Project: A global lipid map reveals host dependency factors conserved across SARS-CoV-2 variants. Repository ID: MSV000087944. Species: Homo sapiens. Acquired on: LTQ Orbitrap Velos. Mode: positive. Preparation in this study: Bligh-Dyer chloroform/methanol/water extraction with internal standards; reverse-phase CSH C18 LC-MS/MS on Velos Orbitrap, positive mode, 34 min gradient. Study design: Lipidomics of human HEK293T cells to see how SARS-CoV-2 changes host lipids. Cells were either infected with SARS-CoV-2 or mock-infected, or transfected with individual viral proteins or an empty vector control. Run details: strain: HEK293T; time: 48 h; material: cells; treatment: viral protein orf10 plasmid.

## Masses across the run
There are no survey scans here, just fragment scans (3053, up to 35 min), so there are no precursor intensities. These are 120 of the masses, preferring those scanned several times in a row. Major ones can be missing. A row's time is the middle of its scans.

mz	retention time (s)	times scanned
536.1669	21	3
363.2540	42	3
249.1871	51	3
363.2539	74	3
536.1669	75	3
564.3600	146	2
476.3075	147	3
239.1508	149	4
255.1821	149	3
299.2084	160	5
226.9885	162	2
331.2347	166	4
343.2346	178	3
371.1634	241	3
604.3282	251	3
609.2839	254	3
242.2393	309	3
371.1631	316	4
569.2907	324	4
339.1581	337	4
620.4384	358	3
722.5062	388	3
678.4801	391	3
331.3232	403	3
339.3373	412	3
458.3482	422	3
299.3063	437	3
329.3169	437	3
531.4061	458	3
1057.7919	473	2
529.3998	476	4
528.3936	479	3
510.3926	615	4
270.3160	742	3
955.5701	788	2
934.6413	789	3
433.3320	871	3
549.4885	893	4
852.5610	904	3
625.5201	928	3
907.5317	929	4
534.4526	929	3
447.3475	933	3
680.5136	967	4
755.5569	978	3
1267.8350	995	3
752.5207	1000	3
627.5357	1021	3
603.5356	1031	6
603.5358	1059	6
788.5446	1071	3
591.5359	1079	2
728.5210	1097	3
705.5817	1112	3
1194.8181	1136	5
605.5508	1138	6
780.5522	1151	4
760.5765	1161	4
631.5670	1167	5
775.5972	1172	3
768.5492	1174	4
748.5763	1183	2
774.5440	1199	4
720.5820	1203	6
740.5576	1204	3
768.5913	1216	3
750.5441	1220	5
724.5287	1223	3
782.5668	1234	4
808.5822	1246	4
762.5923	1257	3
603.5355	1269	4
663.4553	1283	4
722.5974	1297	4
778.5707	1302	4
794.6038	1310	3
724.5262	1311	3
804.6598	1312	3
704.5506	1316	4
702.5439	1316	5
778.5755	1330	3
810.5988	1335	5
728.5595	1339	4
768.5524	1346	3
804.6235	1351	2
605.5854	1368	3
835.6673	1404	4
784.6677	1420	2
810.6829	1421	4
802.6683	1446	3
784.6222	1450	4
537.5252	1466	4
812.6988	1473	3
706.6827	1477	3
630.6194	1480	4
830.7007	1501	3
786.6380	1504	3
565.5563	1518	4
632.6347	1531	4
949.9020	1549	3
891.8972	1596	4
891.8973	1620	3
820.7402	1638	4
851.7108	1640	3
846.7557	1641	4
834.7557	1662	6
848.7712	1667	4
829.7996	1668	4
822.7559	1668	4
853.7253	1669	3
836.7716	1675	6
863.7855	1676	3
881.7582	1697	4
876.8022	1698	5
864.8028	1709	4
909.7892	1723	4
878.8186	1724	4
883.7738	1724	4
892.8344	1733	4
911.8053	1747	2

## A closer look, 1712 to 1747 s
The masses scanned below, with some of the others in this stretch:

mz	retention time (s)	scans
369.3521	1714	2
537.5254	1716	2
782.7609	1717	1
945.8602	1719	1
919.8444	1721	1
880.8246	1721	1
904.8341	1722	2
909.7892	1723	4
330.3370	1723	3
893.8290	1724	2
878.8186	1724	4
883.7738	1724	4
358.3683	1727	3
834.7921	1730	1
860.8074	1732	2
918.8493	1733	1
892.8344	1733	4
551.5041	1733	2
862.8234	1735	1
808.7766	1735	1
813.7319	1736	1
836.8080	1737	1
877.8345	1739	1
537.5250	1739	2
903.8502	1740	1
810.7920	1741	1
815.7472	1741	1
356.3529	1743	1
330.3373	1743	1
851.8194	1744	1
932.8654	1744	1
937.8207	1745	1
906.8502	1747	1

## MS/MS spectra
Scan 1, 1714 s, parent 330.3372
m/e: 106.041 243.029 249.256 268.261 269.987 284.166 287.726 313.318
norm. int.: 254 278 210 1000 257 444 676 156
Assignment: Best ion formula, uncertain: C20H44NO2+. Much of the strong signal is not assigned to this ion.

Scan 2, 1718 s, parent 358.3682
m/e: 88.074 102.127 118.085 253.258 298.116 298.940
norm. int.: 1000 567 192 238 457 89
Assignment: Best ion formula, uncertain: C22H48NO2+.

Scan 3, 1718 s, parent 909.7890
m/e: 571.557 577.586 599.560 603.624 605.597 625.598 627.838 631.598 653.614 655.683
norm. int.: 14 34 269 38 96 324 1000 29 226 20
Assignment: Ion formula C57H106NaO6+; adduct and structure open. A better scan would help confirm this.

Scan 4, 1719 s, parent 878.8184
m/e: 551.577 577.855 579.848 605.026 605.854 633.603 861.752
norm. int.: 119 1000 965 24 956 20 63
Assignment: Best ion formula, uncertain: C55H108NO6+. Much of the strong signal is not assigned to this ion.

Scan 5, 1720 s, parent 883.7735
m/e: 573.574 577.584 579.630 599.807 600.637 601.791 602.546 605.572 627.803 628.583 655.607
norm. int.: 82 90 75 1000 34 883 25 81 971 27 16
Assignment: Ion formula C55H104NaO6+; adduct and structure open. A better scan would help confirm this. Much of the strong signal is not assigned to this ion.

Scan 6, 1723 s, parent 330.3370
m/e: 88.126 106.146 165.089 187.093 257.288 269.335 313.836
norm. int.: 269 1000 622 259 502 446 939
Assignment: Best ion formula, uncertain: C20H44NO2+. Much of the strong signal is not assigned to this ion.

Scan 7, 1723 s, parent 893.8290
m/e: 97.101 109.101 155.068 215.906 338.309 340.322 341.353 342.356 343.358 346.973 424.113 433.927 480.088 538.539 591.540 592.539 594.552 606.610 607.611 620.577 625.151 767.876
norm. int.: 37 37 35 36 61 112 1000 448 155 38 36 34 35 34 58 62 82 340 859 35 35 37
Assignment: Best ion formula, uncertain: C55H109N2O6+. This ion alone may not settle the call.

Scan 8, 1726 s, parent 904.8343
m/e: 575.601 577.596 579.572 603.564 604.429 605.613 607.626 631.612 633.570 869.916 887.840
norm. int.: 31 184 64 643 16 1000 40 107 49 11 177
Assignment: Best ion formula, uncertain: C57H110NO6+. A better scan would help confirm this.

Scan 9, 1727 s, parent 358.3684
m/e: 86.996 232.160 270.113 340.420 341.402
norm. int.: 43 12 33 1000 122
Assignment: Ion formula C22H48NO2+; adduct and structure open. Much of the strong signal is not assigned to this ion.

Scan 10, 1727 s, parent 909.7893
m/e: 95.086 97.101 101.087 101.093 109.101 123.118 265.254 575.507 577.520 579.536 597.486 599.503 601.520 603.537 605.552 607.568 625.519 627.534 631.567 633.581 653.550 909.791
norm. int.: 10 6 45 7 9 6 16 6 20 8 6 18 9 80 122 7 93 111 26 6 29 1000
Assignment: Likely formula C57H106O6 ([M+Na]+, ion C57H106NaO6+).
Fragment ions:
- 95.086 = C7H11+
- 97.101 = C7H13+
- 109.101 = C8H13+
- 123.118 = C9H15+
- 265.254 = C18H33O+
- 577.520 = C37H69O4+
- 579.536 = C37H71O4+
- 597.486 = C37H66NaO4+
- 603.537 = C39H71O4+
- 605.552 = C39H73O4+
- 607.568 = C39H75O4+
- 625.519 = C39H70NaO4+
- 653.550 = C41H74NaO4+
- 909.791 = C57H106NaO6+ (precursor)

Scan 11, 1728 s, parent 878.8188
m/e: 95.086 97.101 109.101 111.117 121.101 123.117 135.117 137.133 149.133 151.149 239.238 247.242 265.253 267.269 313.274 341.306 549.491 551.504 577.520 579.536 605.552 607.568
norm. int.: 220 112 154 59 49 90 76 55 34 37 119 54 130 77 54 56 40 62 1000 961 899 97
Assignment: triacylglycerol; TG 52:1; C55H104O6; [M+NH4]+.
Fragment ions:
- 95.086 = C7H11+
- 97.101 = C7H13+
- 109.101 = C8H13+
- 111.117 = C8H15+
- 121.101 = C9H13+
- 123.117 = C9H15+
- 135.117 = C10H15+
- 137.133 = C10H17+
- 239.238 = C16H31O+
- 247.242 = C18H31+
- 265.253 = C18H33O+
- 267.269 = C18H35O+
- 313.274 = C19H37O3+
- 341.306 = C21H41O3+
- 551.504 = C35H67O4+
- 577.520 = C37H69O4+
- 579.536 = C37H71O4+
- 605.552 = C39H73O4+
- 607.568 = C39H75O4+

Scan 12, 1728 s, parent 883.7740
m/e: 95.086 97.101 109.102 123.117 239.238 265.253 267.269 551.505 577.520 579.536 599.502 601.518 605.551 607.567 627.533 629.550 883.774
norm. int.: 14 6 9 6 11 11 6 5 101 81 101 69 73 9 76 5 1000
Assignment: Elutes with scan 11, and together they fit one molecule, C55H104O6, as [M+NH4]+ there and [M+Na]+ here. So this ion is probably C55H104NaO6+.
Fragment ions:
- 95.086 = C7H11+
- 97.101 = C7H13+
- 109.102 = C8H13+
- 123.117 = C9H15+
- 239.238 = C16H31O+
- 265.253 = C18H33O+
- 267.269 = C18H35O+
- 551.505 = C35H67O4+
- 577.520 = C37H69O4+
- 579.536 = C37H71O4+
- 599.502 = C37H68NaO4+
- 627.533 = C39H72NaO4+
- 883.774 = C55H104NaO6+ (precursor)

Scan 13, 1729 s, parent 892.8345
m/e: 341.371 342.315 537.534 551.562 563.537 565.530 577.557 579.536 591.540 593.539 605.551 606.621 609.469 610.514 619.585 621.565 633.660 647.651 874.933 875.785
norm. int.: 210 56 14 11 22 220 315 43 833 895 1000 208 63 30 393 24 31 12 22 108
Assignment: Ion formula C56H110NO6+; adduct and structure open. Class: Glycerolipids.
Fragment ions:
- 342.315 = C24H40N+
- 577.557 = C38H73O3+
- 579.536 = C37H71O4+
- 605.551 = C39H73O4+
- 606.621 = C40H80NO2+

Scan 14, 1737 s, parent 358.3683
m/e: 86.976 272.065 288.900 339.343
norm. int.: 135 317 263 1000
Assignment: Ion formula C22H48NO2+; adduct and structure open.

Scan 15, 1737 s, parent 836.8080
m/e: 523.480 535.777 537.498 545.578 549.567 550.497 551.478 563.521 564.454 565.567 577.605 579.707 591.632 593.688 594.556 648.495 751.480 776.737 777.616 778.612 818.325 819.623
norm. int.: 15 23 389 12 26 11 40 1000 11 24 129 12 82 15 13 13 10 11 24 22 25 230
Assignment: Best ion formula, uncertain: C53H106NO5+. Much of the strong signal is not assigned to this ion.

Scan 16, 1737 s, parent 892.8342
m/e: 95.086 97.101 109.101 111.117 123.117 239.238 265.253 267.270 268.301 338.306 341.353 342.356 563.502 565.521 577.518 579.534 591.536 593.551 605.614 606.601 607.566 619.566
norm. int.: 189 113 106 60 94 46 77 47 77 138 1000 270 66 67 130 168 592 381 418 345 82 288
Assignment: Ion formula C56H110NO6+; adduct and structure open. Class: Glycerolipids.
Fragment ions:
- 95.086 = C7H11+
- 97.101 = C7H13+
- 109.101 = C8H13+
- 111.117 = C8H15+
- 123.117 = C9H15+
- 239.238 = C16H31O+
- 265.253 = C18H33O+
- 268.301 = C18H38N+
- 338.306 = C21H40NO2+
- 563.502 = C36H67O4+
- 565.521 = C36H69O4+
- 577.518 = C37H69O4+
- 579.534 = C37H71O4+
- 591.536 = C38H71O4+
- 593.551 = C38H73O4+
- 607.566 = C39H75O4+
- 619.566 = C40H75O4+

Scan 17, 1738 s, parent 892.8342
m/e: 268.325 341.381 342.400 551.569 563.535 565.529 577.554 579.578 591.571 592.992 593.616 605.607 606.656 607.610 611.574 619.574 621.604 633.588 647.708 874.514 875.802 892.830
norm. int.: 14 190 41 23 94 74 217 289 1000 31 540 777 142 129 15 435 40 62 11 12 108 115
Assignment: Best ion formula, uncertain: C56H110NO6+.

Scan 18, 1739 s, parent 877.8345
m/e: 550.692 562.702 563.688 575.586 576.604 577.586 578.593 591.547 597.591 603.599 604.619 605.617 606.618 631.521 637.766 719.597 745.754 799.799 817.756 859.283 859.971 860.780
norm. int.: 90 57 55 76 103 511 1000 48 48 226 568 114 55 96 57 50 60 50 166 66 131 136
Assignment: Best ion formula, uncertain: C55H109N2O5+. A better scan would help confirm this.

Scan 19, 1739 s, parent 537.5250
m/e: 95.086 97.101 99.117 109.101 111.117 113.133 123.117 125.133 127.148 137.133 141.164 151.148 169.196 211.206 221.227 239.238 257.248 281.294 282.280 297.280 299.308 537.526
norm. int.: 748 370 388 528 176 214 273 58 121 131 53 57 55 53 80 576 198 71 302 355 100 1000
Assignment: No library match. Candidate ion formulas, none certain: C35H69O3+ 0.81. The first would be C35H68O3 as [M+H]+. Assuming C35H69O3+: fragments: 297.280 C19H37O2+, 257.248 C16H33O2+, 239.238 C16H31O+, 221.227 C16H29+, 211.206 C14H27O+, 169.196 C12H25+, 151.148 C11H19+, 141.164 C10H21+, 137.133 C10H17+, 127.148 C9H19+, 125.133 C9H17+, 123.117 C9H15+, 113.133 C8H17+, 111.117 C8H15+, 109.101 C8H13+, 99.117 C7H15+, 97.101 C7H13+, 95.086 C7H11+.

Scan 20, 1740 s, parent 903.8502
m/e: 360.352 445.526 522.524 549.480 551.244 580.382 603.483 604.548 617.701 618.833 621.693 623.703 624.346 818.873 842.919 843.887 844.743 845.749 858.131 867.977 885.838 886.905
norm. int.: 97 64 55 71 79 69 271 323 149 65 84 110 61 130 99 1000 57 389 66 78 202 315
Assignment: Best ion formula, uncertain: C57H111N2O5+. This ion alone may not settle the call.

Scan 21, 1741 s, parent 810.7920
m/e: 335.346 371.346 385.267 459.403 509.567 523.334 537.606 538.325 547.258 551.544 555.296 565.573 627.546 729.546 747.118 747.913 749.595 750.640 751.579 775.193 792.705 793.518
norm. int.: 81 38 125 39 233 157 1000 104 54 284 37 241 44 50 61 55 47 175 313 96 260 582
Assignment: Best ion formula, uncertain: C51H104NO5+.

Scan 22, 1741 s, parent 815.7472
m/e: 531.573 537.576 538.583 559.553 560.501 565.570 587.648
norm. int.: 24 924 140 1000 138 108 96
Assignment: Best ion formula, uncertain: C51H100NaO5+. This ion alone may not settle the call.

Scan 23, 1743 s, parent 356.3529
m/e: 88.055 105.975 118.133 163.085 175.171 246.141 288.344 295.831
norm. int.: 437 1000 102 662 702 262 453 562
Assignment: Ion formula C22H46NO2+; adduct and structure open. Much of the strong signal is not assigned to this ion.

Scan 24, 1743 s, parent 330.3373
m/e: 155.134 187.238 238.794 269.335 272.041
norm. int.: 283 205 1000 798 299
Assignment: Ion formula C20H44NO2+; adduct and structure open. Much of the strong signal is not assigned to this ion.

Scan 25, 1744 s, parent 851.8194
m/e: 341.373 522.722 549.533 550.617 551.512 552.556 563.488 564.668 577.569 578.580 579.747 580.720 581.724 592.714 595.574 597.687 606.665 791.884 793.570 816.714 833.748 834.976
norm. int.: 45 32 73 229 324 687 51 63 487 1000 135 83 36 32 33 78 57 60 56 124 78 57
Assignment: Best ion formula, uncertain: C53H107N2O5+. A better scan would help confirm this.

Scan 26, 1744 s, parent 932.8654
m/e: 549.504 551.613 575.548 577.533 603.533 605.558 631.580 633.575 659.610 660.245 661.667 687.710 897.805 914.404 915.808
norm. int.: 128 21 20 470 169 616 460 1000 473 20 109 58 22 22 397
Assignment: Ion formula C59H114NO6+; adduct and structure open.

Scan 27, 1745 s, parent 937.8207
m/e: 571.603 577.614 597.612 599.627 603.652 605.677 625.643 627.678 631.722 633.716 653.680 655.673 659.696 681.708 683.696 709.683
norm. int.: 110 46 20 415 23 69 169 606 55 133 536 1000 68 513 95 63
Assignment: Likely formula C59H110O6 ([M+Na]+, ion C59H110NaO6+). A better scan would help confirm this.
Fragment ions:
- 653.680 = C43H89O3+
- 655.673 = C44H88NaO+
- 709.683 = C47H90NaO2+

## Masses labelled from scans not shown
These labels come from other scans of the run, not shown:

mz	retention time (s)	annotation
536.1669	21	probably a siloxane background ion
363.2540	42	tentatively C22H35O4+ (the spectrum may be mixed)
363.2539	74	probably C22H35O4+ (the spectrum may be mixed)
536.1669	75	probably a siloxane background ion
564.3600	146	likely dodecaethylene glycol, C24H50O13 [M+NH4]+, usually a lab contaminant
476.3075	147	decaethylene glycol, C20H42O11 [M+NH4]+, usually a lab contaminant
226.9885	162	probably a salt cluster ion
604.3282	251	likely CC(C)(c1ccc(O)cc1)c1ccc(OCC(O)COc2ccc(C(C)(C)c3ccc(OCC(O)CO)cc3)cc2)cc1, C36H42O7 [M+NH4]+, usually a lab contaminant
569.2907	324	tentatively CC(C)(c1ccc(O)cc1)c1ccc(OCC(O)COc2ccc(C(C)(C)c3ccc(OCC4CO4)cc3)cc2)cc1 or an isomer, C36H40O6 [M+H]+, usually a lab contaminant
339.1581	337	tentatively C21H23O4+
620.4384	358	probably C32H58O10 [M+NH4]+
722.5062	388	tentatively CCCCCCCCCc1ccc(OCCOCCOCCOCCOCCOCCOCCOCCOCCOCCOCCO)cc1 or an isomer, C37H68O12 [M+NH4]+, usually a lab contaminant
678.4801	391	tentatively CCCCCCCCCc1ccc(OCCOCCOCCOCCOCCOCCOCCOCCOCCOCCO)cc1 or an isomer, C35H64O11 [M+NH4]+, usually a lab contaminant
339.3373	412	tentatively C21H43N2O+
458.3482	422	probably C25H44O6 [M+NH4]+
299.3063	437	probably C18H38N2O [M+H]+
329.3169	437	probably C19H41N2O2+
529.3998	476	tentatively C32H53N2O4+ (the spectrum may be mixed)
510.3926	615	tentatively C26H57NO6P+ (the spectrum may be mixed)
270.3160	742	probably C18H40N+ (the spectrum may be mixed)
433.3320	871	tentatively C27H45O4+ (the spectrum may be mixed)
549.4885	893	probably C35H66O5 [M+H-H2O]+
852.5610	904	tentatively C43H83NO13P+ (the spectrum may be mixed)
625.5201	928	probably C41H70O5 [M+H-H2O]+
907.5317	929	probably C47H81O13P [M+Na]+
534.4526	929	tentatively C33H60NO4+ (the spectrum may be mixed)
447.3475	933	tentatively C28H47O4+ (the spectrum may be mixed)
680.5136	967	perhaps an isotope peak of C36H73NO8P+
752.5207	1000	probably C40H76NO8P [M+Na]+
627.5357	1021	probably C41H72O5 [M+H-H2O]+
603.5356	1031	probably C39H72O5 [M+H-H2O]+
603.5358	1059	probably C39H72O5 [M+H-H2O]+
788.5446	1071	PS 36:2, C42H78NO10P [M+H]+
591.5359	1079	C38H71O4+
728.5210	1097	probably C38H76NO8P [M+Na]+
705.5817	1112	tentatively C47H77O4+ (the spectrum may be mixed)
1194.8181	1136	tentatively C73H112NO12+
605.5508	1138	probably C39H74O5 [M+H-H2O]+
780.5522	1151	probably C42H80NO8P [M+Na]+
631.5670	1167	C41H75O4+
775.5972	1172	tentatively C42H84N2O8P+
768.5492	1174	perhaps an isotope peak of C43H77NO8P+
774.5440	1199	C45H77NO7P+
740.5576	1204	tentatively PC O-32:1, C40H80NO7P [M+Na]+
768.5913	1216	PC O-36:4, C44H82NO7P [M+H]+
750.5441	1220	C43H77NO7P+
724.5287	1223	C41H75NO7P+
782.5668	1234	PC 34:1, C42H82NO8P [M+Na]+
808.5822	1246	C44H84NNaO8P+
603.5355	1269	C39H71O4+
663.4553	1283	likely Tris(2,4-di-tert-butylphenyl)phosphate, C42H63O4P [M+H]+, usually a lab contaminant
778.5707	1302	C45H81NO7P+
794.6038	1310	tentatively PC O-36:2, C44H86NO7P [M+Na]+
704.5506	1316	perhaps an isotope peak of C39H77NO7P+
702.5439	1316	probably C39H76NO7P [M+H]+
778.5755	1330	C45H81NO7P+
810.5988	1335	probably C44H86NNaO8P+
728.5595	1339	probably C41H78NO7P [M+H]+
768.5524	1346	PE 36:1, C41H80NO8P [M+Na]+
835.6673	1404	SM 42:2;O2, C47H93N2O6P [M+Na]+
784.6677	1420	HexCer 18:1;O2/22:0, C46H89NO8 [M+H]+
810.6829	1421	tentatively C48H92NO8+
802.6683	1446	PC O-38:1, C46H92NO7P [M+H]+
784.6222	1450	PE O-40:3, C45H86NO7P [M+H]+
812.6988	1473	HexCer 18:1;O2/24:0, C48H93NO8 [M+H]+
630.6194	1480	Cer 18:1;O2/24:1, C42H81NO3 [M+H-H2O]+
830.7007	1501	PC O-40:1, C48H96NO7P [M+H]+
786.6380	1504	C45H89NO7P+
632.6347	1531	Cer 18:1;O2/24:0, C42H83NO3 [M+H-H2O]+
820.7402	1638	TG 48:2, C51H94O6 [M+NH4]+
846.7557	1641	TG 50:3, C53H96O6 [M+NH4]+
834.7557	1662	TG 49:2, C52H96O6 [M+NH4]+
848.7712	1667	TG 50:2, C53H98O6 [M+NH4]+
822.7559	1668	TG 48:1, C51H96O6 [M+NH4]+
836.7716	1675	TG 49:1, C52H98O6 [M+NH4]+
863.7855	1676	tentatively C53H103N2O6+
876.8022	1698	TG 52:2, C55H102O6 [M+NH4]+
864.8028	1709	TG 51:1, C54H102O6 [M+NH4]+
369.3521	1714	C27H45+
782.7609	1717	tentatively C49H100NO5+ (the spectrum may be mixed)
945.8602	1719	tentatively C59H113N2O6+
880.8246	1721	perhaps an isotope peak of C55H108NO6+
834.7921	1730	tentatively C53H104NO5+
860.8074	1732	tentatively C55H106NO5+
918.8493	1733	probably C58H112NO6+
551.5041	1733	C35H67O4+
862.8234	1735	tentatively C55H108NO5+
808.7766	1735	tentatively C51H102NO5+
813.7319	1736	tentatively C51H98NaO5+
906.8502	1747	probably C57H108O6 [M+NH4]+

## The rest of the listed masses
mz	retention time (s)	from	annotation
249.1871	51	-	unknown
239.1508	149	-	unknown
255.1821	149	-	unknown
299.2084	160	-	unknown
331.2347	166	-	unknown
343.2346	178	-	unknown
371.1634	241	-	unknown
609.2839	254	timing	probably [M+Na]+ of the molecule that gives 604.3282 (C36H42O7), usually a lab contaminant
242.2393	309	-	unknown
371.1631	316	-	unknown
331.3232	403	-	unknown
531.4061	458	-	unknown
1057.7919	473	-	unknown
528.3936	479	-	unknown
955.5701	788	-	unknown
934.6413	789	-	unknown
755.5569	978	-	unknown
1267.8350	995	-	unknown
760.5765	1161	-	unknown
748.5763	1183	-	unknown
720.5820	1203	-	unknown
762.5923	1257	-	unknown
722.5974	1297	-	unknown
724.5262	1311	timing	probably [M+Na]+ of the molecule that gives 702.5439 (C39H76NO7P)
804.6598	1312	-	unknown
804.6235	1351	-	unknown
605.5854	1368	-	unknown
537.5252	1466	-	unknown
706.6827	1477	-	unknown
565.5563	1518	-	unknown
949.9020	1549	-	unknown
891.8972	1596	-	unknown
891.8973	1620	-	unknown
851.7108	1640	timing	probably [M+Na]+ of the molecule that gives 846.7557 (TG 50:3)
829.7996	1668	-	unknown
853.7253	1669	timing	probably [M+Na]+ of the molecule that gives 848.7712 (TG 50:2)
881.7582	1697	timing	probably [M+Na]+ of the molecule that gives 876.8022 (TG 52:2)
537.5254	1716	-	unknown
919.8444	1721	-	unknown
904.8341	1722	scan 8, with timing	probably [M+NH4]+ of the molecule that gives 909.7892 (C57H106O6)
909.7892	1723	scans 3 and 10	probably C57H106O6 [M+Na]+
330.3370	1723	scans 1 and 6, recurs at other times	tentatively C20H44NO2+ (the spectrum may be mixed) (perhaps background, or a peak's tail)
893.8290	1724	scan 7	tentatively C55H109N2O6+
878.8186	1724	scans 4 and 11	TG 52:1, C55H104O6 [M+NH4]+
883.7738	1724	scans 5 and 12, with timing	probably [M+Na]+ of the molecule that gives 878.8186 (TG 52:1)
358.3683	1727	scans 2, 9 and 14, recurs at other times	tentatively C22H48NO2+ (perhaps background, or a peak's tail)
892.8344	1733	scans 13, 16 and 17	C56H110NO6+
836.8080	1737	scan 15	tentatively C53H106NO5+ (the spectrum may be mixed)
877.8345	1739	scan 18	tentatively C55H109N2O5+
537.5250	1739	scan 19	unknown
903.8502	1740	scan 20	tentatively C57H111N2O5+
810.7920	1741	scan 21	tentatively C51H104NO5+
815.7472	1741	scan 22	tentatively C51H100NaO5+
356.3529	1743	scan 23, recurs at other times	probably C22H46NO2+ (the spectrum may be mixed) (perhaps background, or a peak's tail)
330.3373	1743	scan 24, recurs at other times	probably C20H44NO2+ (the spectrum may be mixed) (perhaps background, or a peak's tail)
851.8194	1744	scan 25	tentatively C53H107N2O5+
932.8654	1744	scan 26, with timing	probably [M+NH4]+ of the molecule that gives 937.8207 (C59H110O6)
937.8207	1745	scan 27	probably C59H110O6 [M+Na]+
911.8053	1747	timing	probably [M+Na]+ of the molecule that gives 906.8502 (C57H108O6)

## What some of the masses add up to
- At 251 s, 2 masses probably come from one molecule, likely CC(C)(c1ccc(O)cc1)c1ccc(OCC(O)COc2ccc(C(C)(C)c3ccc(OCC(O)CO)cc3)cc2)cc1 (C36H42O7), usually a lab contaminant: 604.3282 [M+NH4]+ and 609.2839 [M+Na]+.
- At 1316 s, 2 masses probably come from one molecule, C39H76NO7P: 702.5439 [M+H]+ and 724.5262 [M+Na]+.
- At 1641 s, 2 masses probably come from one molecule, TG 50:3 (C53H96O6): 846.7557 [M+NH4]+ and 851.7108 [M+Na]+.
- At 1667 s, 2 masses probably come from one molecule, TG 50:2 (C53H98O6): 848.7712 [M+NH4]+ and 853.7253 [M+Na]+.
- At 1698 s, 2 masses probably come from one molecule, TG 52:2 (C55H102O6): 876.8022 [M+NH4]+ and 881.7582 [M+Na]+.
- At 1723 s, 2 masses probably come from one molecule, C57H106O6: 909.7892 [M+Na]+ and 904.8341 [M+NH4]+.
- At 1724 s, 2 masses probably come from one molecule, TG 52:1 (C55H104O6): 878.8186 [M+NH4]+ and 883.7738 [M+Na]+.
- At 1745 s, 2 masses probably come from one molecule, C59H110O6: 937.8207 [M+Na]+ and 932.8654 [M+NH4]+.
- At 1747 s, 2 masses probably come from one molecule, C57H108O6: 906.8502 [M+NH4]+ and 911.8053 [M+Na]+.